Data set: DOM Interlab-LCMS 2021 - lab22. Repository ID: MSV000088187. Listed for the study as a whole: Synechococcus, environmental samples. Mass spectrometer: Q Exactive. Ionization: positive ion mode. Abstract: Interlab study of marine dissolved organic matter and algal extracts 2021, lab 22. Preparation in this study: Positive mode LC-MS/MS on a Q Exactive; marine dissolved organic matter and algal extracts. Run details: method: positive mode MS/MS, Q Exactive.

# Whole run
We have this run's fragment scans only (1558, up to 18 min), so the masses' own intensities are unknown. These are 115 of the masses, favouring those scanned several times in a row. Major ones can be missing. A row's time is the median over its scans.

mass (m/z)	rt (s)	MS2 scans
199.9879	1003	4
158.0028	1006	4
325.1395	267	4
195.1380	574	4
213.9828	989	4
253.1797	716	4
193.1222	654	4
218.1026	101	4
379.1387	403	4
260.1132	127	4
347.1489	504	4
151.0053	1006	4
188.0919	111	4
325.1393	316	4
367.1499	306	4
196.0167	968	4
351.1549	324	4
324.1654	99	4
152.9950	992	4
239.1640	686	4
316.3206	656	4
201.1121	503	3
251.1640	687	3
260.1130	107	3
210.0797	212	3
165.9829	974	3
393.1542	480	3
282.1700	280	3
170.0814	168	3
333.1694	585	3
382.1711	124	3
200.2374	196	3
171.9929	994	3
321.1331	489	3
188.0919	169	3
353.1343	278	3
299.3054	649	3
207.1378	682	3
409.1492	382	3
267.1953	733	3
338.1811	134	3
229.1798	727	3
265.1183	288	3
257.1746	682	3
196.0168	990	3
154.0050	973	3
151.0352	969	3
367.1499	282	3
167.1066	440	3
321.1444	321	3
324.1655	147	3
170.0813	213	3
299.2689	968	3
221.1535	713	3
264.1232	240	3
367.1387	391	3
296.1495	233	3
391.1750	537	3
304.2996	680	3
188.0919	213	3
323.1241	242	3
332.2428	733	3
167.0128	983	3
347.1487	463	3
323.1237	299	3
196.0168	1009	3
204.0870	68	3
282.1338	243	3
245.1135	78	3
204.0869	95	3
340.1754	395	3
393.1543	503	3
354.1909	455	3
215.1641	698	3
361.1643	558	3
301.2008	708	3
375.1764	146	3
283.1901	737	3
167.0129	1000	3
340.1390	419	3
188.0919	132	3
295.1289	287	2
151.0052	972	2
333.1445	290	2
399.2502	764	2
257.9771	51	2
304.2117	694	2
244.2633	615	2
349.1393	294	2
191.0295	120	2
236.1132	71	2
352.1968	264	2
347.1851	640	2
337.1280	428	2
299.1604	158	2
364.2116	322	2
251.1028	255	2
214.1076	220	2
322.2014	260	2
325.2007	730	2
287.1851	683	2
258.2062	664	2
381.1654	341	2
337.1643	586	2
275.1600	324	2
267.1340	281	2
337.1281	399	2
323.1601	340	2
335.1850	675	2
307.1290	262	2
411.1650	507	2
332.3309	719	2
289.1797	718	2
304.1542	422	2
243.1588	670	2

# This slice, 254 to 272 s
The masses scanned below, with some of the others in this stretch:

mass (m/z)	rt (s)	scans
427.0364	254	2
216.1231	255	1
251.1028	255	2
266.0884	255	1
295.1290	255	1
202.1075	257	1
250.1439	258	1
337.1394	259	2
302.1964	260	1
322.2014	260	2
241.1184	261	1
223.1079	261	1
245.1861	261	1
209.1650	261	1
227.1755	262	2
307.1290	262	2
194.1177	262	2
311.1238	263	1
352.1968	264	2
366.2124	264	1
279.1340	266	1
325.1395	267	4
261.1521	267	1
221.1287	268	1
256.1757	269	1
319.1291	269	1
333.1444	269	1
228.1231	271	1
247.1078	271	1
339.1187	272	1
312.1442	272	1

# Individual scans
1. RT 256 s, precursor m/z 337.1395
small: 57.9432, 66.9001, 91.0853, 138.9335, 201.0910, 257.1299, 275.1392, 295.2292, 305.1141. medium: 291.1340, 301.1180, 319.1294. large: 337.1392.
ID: Tentative composition C16H21N2O6+. (p = 0.79).
Ranked candidates for C16H20N2O6 [M+H]+:
  Pyriferine C, COc1ccc(C)c(C(=O)C2(C)N=C(O)CCC(N)C(=O)O2)c1O 0.20
  not listed 0.80
Assigned peaks:
  201.0910 C13H13O2+
  275.1392 C15H19N2O3+
  291.1340 C15H19N2O4+
  301.1180 C16H17N2O4+
  305.1141 C15H17N2O5+
  319.1294 C16H19N2O5+
  337.1392 precursor

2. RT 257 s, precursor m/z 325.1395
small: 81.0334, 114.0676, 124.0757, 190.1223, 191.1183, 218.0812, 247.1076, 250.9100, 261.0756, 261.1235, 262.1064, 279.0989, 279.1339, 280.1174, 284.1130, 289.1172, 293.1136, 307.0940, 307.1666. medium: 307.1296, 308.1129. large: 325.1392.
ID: C15H21N2O6+; most likely C15H20N2O6 as [M+H]+. No structure assigned. (p = 0.71).
Assigned peaks:
  81.0334 C5H5O+
  124.0757 C7H10NO+
  190.1223 C12H16NO+
  191.1183 C11H15N2O+
  218.0812 C12H12NO3+
  247.1076 C13H15N2O3+
  261.0756 C14H13O5+
  261.1235 C14H17N2O3+
  279.1339 C14H19N2O4+
  280.1174 C14H18NO5+
  284.1130 C13H18NO6+
  293.1136 C14H17N2O5+
  307.1296 C15H19N2O5+
  308.1129 C15H18NO6+
  325.1392 precursor

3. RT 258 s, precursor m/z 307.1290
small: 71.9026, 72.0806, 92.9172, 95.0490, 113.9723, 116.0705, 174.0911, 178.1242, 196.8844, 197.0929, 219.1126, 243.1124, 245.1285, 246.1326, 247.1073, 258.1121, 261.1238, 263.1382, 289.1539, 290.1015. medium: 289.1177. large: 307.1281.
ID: Appears at about the same time as scan 2, and together they fit one molecule, C15H20N2O6, as [M+H]+ there and [M+H-H2O]+ here. That would make the ion C15H19N2O5+.
Assigned peaks:
  72.0806 C4H10N+
  95.0490 C6H7O+
  116.0705 C5H10NO2+
  174.0911 C11H12NO+
  197.0929 C9H13N2O3+
  219.1126 C12H15N2O2+
  243.1124 C14H15N2O2+
  245.1285 C14H17N2O2+
  247.1073 C13H15N2O3+
  261.1238 C14H17N2O3+
  263.1382 C14H19N2O3+
  289.1177 C15H17N2O4+
  290.1015 C15H16NO5+
  307.1281 precursor

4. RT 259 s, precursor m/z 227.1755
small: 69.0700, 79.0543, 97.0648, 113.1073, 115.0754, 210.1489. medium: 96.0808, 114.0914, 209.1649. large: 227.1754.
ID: Composition C12H23N2O2+; not identified further. (p = 0.99).
Assigned peaks:
  69.0700 C5H9+
  79.0543 C6H7+
  96.0808 C6H10N+
  97.0648 C6H9O+
  113.1073 C6H13N2+
  114.0914 C6H12NO+
  115.0754 C6H11O2+
  209.1649 C12H21N2O+
  227.1754 precursor

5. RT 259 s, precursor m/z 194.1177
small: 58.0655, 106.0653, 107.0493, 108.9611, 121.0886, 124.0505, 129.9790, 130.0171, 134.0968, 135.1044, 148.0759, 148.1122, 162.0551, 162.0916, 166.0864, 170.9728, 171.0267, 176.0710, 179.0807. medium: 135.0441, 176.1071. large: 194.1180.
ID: C11H16NO2+; most likely C11H15NO2 as [M+H]+. No structure assigned. (p = 0.74).
Assigned peaks:
  58.0655 C3H8N+
  107.0493 C7H7O+
  134.0968 C9H12N+
  135.0441 C8H7O2+
  148.1122 C10H14N+
  162.0916 C10H12NO+
  176.1071 C11H14NO+
  194.1180 precursor

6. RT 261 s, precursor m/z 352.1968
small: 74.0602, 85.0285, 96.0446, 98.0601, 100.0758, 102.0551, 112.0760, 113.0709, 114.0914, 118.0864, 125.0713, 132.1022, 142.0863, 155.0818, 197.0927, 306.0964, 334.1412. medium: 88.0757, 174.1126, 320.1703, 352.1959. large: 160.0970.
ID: C15H30NO8+; most likely C15H29NO8 as [M+H]+. No structure assigned. (p = 0.96).
Assigned peaks:
  85.0285 C4H5O2+
  88.0757 C4H10NO+
  98.0601 C5H8NO+
  118.0864 C5H12NO2+
  142.0863 C7H12NO2+
  160.0970 C7H14NO3+
  174.1126 C8H16NO3+
  320.1703 C14H26NO7+
  352.1959 precursor

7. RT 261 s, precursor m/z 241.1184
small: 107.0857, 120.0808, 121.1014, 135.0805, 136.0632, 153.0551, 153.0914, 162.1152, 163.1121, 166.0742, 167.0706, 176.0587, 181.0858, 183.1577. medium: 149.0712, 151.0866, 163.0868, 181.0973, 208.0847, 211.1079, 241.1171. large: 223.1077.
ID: C11H17N2O4+; most likely C11H16N2O4 as [M+H]+. No structure assigned. (p = 0.97). Class: Benzene and substituted derivatives.
Assigned peaks:
  107.0857 C8H11+
  120.0808 C8H10N+
  121.1014 C9H13+
  149.0712 C8H9N2O+
  151.0866 C8H11N2O+
  163.0868 C9H11N2O+
  167.0706 C9H11O3+
  181.0973 C9H13N2O2+
  208.0847 C10H12N2O3+•
  211.1079 C10H15N2O3+
  223.1077 C11H15N2O3+
  241.1171 precursor

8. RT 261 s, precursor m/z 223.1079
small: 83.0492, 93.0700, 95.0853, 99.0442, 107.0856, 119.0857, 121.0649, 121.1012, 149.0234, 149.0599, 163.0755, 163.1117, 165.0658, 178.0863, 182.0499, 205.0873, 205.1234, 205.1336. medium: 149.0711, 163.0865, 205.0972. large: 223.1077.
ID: Appears at about the same time as scan 7, and the two masses fit one molecule, C11H16N2O4, as [M+H]+ there and [M+H-H2O]+ here. So this ion is probably C11H15N2O3+.
Assigned peaks:
  83.0492 C5H7O+
  93.0700 C7H9+
  95.0853 C7H11+
  99.0442 C5H7O2+
  107.0856 C8H11+
  119.0857 C9H11+
  121.0649 C8H9O+
  121.1012 C9H13+
  149.0234 C8H5O3+
  149.0599 C9H9O2+
  149.0711 C8H9N2O+
  163.0755 C10H11O2+
  163.0865 C9H11N2O+
  165.0658 C8H9N2O2+
  178.0863 C10H12NO2+
  205.0972 C11H13N2O2+
  223.1077 precursor

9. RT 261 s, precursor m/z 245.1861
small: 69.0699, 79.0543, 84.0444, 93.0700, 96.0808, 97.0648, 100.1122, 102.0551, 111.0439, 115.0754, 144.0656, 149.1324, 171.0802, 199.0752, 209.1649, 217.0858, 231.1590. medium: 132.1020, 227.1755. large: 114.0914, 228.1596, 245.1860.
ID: Likely N-(6-aminohexanoyl)-6-aminohexanoic acid, NCCCCCC(=O)NCCCCCC(=O)O (C12H24N2O3, [M+H]+). (p = 0.74).
Ranked candidates for C12H24N2O3 [M+H]+:
  N-(6-aminohexanoyl)-6-aminohexanoic acid, NCCCCCC(=O)NCCCCCC(=O)O 0.74
  not listed 0.26
Assigned peaks:
  69.0699 C5H9+
  84.0444 C4H6NO+
  96.0808 C6H10N+
  97.0648 C6H9O+
  114.0914 C6H12NO+ from *C(=O)CCCCCN
  115.0754 C6H11O2+ from *CCCCCC(=O)O
  132.1020 C6H14NO2+ from *NCCCCCC(=O)O
  227.1755 C12H23N2O2+
  228.1596 C12H22NO3+
  245.1860 precursor

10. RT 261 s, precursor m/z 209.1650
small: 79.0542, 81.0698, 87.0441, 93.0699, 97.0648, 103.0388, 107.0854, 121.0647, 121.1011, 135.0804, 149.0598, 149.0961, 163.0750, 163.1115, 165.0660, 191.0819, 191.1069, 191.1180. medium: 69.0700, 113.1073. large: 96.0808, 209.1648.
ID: Composition C12H21N2O+; not identified further. (p = 0.99).
Ranked candidates for C12H20N2O [M+H]+:
  1-(3,4,5,6-tetrahydro-2H-azepin-7-yl)azepan-2-one, O=C1CCCCCN1C1=NCCCCC1 0.12
  not listed 0.88
Assigned peaks:
  69.0700 C5H9+
  79.0542 C6H7+
  81.0698 C6H9+
  93.0699 C7H9+
  96.0808 C6H10N+
  97.0648 C6H9O+
  113.1073 C6H13N2+
  121.1011 C9H13+
  135.0804 C9H11O+
  149.0961 C10H13O+
  209.1648 precursor

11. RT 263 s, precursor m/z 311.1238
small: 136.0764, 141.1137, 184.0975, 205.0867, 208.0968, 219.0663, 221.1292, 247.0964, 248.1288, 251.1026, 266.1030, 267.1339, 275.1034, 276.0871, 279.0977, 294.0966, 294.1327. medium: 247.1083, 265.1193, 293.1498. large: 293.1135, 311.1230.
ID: C14H19N2O6+; most likely C14H18N2O6 as [M+H]+. No structure assigned. (p = 0.84).
Assigned peaks:
  136.0764 C8H10NO+
  184.0975 C9H14NO3+
  205.0867 C12H13O3+
  208.0968 C11H14NO3+
  221.1292 C12H17N2O2+
  247.1083 C13H15N2O3+
  251.1026 C12H15N2O4+
  266.1030 C13H16NO5+
  267.1339 C13H19N2O4+
  275.1034 C14H15N2O4+
  276.0871 C14H14NO5+
  279.0977 C13H15N2O5+
  293.1135 C14H17N2O5+
  294.0966 C14H16NO6+
  311.1230 precursor

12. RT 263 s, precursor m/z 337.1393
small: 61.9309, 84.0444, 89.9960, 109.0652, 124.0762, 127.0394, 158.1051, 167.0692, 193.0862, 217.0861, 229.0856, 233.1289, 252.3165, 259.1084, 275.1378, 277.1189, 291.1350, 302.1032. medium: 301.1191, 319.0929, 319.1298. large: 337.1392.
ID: Tentative composition C16H21N2O6+. (p = 0.80).
Ranked candidates for C16H20N2O6 [M+H]+:
  Pyriferine C, COc1ccc(C)c(C(=O)C2(C)N=C(O)CCC(N)C(=O)O2)c1O 0.26
  3,4-bis(4-isocyanatobutyl)hexa-2,4-dienedioic acid, O=C=NCCCCC(=CC(=O)O)C(=CC(=O)O)CCCCN=C=O 0.10
  not listed 0.64
Assigned peaks:
  84.0444 C4H6NO+
  109.0652 C7H9O+
  124.0762 C7H10NO+
  127.0394 C6H7O3+
  193.0862 C11H13O3+
  217.0861 C13H13O3+
  229.0856 C14H13O3+
  233.1289 C13H17N2O2+
  259.1084 C14H15N2O3+
  277.1189 C14H17N2O4+
  291.1350 C15H19N2O4+
  301.1191 C16H17N2O4+
  302.1032 C16H16NO5+
  319.1298 C16H19N2O5+
  337.1392 precursor

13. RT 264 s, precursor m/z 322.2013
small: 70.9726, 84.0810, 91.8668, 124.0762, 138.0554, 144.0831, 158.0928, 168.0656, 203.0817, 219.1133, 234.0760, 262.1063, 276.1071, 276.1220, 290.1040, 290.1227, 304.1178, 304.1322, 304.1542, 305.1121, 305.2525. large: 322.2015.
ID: C18H28NO4+; most likely C18H27NO4 as [M+H]+. No structure assigned.

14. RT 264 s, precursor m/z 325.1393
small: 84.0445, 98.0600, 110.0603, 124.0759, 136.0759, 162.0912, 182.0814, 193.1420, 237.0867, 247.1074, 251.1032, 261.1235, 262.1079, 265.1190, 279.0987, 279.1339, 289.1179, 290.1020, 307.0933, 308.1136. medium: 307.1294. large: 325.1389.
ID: Composition C15H21N2O6+; not identified further. (p = 0.98).
Assigned peaks:
  84.0445 C4H6NO+
  98.0600 C5H8NO+
  110.0603 C6H8NO+
  124.0759 C7H10NO+
  136.0759 C8H10NO+
  162.0912 C10H12NO+
  182.0814 C9H12NO3+
  237.0867 C11H13N2O4+
  247.1074 C13H15N2O3+
  251.1032 C12H15N2O4+
  261.1235 C14H17N2O3+
  262.1079 C14H16NO4+
  265.1190 C13H17N2O4+
  279.1339 C14H19N2O4+
  289.1179 C15H17N2O4+
  290.1020 C15H16NO5+
  307.1294 C15H19N2O5+
  308.1136 C15H18NO6+
  325.1389 precursor

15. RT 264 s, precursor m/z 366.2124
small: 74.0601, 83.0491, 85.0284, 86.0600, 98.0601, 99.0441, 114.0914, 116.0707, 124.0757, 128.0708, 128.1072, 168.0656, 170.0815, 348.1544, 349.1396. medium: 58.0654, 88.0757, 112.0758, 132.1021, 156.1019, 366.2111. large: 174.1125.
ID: C16H32NO8+; most likely C16H31NO8 as [M+H]+. No structure assigned. (p = 0.93).
Assigned peaks:
  58.0654 C3H8N+
  74.0601 C3H8NO+
  83.0491 C5H7O+
  85.0284 C4H5O2+
  86.0600 C4H8NO+
  88.0757 C4H10NO+
  98.0601 C5H8NO+
  99.0441 C5H7O2+
  112.0758 C6H10NO+
  114.0914 C6H12NO+
  116.0707 C5H10NO2+
  124.0757 C7H10NO+
  128.0708 C6H10NO2+
  128.1072 C7H14NO+
  132.1021 C6H14NO2+
  156.1019 C8H14NO2+
  168.0656 C8H10NO3+
  170.0815 C8H12NO3+
  174.1125 C8H16NO3+
  366.2111 precursor

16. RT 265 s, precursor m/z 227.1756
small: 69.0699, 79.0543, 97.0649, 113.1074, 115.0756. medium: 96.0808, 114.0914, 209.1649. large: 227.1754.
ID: Elutes with scan 9, and together they fit one molecule, C12H24N2O3, as [M+H]+ there and [M+H-H2O]+ here. So this ion is probably C12H23N2O2+.
Assigned peaks:
  69.0699 C5H9+
  79.0543 C6H7+
  96.0808 C6H10N+
  97.0649 C6H9O+
  113.1074 C6H13N2+
  114.0914 C6H12NO+
  115.0756 C6H11O2+
  209.1649 C12H21N2O+
  227.1754 precursor

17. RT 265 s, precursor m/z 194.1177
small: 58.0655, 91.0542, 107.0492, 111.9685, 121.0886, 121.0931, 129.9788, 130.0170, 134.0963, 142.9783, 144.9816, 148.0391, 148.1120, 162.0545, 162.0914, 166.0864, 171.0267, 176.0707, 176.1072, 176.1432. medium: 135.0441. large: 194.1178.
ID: C11H16NO2+; most likely C11H15NO2 as [M+H]+. No structure assigned. (p = 0.74).
Assigned peaks:
  58.0655 C3H8N+
  134.0963 C9H12N+
  135.0441 C8H7O2+
  162.0914 C10H12NO+
  166.0864 C9H12NO2+
  176.1072 C11H14NO+
  194.1178 precursor

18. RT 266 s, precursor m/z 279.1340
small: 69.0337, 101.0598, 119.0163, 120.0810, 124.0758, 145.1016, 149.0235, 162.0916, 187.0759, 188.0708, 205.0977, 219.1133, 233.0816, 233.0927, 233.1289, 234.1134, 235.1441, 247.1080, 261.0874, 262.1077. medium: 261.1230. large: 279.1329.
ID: C14H19N2O4+; most likely C14H18N2O4 as [M+H]+. No structure assigned. (p = 0.83).
Assigned peaks:
  69.0337 C4H5O+
  101.0598 C5H9O2+
  120.0810 C8H10N+
  124.0758 C7H10NO+
  145.1016 C11H13+
  149.0235 C8H5O3+
  162.0916 C10H12NO+
  187.0759 C12H11O2+
  188.0708 C11H10NO2+
  205.0977 C11H13N2O2+
  219.1133 C12H15N2O2+
  233.0816 C13H13O4+
  233.0927 C12H13N2O3+
  233.1289 C13H17N2O2+
  234.1134 C13H16NO3+
  235.1441 C13H19N2O2+
  247.1080 C13H15N2O3+
  261.1230 C14H17N2O3+
  262.1077 C14H16NO4+
  279.1329 precursor

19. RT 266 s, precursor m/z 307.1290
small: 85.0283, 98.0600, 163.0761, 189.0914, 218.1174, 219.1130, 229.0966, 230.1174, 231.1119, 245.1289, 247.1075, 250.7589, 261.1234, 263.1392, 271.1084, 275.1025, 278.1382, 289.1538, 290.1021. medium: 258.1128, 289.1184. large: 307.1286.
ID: Appears at about the same time as scan 2, and the two masses fit one molecule, C15H20N2O6, as [M+H]+ there and [M+H-H2O]+ here. So this ion is probably C15H19N2O5+.
Assigned peaks:
  85.0283 C4H5O2+
  98.0600 C5H8NO+
  163.0761 C10H11O2+
  189.0914 C12H13O2+
  218.1174 C13H16NO2+
  219.1130 C12H15N2O2+
  229.0966 C13H13N2O2+
  230.1174 C14H16NO2+
  231.1119 C13H15N2O2+
  245.1289 C14H17N2O2+
  247.1075 C13H15N2O3+
  261.1234 C14H17N2O3+
  263.1392 C14H19N2O3+
  271.1084 C15H15N2O3+
  275.1025 C14H15N2O4+
  289.1184 C15H17N2O4+
  290.1021 C15H16NO5+
  307.1286 precursor

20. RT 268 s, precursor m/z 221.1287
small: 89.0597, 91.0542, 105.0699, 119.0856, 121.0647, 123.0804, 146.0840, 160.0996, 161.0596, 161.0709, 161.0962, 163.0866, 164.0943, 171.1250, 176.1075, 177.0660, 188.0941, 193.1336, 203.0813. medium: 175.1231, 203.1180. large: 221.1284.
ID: C12H17N2O2+; most likely C12H16N2O2 as [M+H]+. No structure assigned. (p = 0.76).
Assigned peaks:
  146.0840 C9H10N2+•
  161.0962 C11H13O+
  163.0866 C9H11N2O+
  175.1231 C11H15N2+
  193.1336 C11H17N2O+
  203.1180 C12H15N2O+
  221.1284 precursor

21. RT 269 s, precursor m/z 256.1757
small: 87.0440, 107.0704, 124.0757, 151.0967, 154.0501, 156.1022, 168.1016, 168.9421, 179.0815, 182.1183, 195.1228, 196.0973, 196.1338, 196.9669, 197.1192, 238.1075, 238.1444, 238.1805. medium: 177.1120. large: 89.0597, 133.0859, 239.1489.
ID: pentaethylene glycol, OCCOCCOCCOCCOCCO; C10H22O6, [M+NH4]+. No standard was run. (p = 0.91).
Ranked candidates for C10H22O6 [M+NH4]+:
  pentaethylene glycol, OCCOCCOCCOCCOCCO 0.91
  not listed 0.09
Assigned peaks:
  89.0597 C4H9O2+ from *CCOCCO
  133.0859 C6H13O3+ from *CCOCCOCCO
  151.0967 C6H15O4+ from *OCCOCCOCCO
  177.1120 C8H17O4+ from *CCOCCOCCOCCO
  239.1489 C10H23O6+

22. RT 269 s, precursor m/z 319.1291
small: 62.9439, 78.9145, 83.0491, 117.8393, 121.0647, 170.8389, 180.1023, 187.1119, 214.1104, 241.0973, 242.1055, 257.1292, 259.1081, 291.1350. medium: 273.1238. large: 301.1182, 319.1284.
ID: Composition C16H19N2O5+; not identified further. (p = 1.00).
Assigned peaks:
  180.1023 C10H14NO2+
  241.0973 C14H13N2O2+
  257.1292 C15H17N2O2+
  259.1081 C14H15N2O3+
  273.1238 C15H17N2O3+
  291.1350 C15H19N2O4+
  301.1182 C16H17N2O4+
  319.1284 precursor

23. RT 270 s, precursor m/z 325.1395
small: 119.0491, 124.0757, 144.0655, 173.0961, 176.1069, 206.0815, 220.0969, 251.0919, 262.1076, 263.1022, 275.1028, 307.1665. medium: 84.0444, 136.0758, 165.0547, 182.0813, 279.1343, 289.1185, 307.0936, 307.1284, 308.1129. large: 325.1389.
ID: C15H21N2O6+; most likely C15H20N2O6 as [M+H]+. No structure assigned. (p = 0.92).
Assigned peaks:
  84.0444 C4H6NO+
  119.0491 C8H7O+
  124.0757 C7H10NO+
  136.0758 C8H10NO+
  144.0655 C6H10NO3+
  165.0547 C9H9O3+
  173.0961 C12H13O+
  176.1069 C11H14NO+
  182.0813 C9H12NO3+
  206.0815 C11H12NO3+
  220.0969 C12H14NO3+
  251.0919 C13H15O5+
  262.1076 C14H16NO4+
  263.1022 C13H15N2O4+
  275.1028 C14H15N2O4+
  279.1343 C14H19N2O4+
  289.1185 C15H17N2O4+
  307.1284 C15H19N2O5+
  308.1129 C15H18NO6+
  325.1389 precursor

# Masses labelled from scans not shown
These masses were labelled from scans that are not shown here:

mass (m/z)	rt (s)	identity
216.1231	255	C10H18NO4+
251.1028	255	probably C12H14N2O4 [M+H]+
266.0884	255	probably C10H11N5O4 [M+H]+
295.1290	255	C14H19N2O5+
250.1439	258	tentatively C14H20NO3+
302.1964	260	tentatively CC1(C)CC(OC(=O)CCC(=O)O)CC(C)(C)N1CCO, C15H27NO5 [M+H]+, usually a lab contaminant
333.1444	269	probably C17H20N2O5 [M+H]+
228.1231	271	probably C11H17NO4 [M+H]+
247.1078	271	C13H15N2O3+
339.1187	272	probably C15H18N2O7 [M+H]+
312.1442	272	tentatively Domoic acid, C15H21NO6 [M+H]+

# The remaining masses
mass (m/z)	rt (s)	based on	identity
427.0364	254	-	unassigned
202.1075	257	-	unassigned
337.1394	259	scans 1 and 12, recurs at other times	tentatively C16H21N2O6+ (perhaps background, or a peak's tail)
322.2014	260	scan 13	probably C18H27NO4 [M+H]+
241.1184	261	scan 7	probably C11H16N2O4 [M+H]+
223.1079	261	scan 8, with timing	probably [M+H-H2O]+ of the molecule that gives 241.1184 (C11H16N2O4)
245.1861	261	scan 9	likely N-(6-aminohexanoyl)-6-aminohexanoic acid, C12H24N2O3 [M+H]+, usually a lab contaminant
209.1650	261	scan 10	C12H21N2O+
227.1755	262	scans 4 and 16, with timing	probably [M+H-H2O]+ of the molecule that gives 245.1861 (likely N-(6-aminohexanoyl)-6-aminohexanoic acid), usually a lab contaminant
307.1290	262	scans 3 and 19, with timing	probably [M+H-H2O]+ of the molecule that gives 325.1395 (C15H20N2O6)
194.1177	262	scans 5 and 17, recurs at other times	probably C11H15NO2 [M+H]+ (perhaps background, or a peak's tail)
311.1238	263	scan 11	probably C14H18N2O6 [M+H]+
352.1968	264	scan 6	probably C15H29NO8 [M+H]+
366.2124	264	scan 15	probably C16H31NO8 [M+H]+
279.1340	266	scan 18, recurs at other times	probably C14H18N2O4 [M+H]+ (perhaps background, or a peak's tail)
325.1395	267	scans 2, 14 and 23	probably C15H20N2O6 [M+H]+
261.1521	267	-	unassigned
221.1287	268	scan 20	probably C12H16N2O2 [M+H]+
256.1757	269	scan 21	pentaethylene glycol, C10H22O6 [M+NH4]+, usually a lab contaminant
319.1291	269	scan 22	C16H19N2O5+

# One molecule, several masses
- At 261 s, 2 masses probably come from one molecule, C11H16N2O4: 241.1184 [M+H]+ and 223.1079 [M+H-H2O]+.
- At 261 s, 2 masses probably come from one molecule, likely N-(6-aminohexanoyl)-6-aminohexanoic acid (C12H24N2O3), usually a lab contaminant: 245.1861 [M+H]+ and 227.1755 [M+H-H2O]+.
- At 267 s, 2 masses probably come from one molecule, C15H20N2O6: 325.1395 [M+H]+ and 307.1290 [M+H-H2O]+.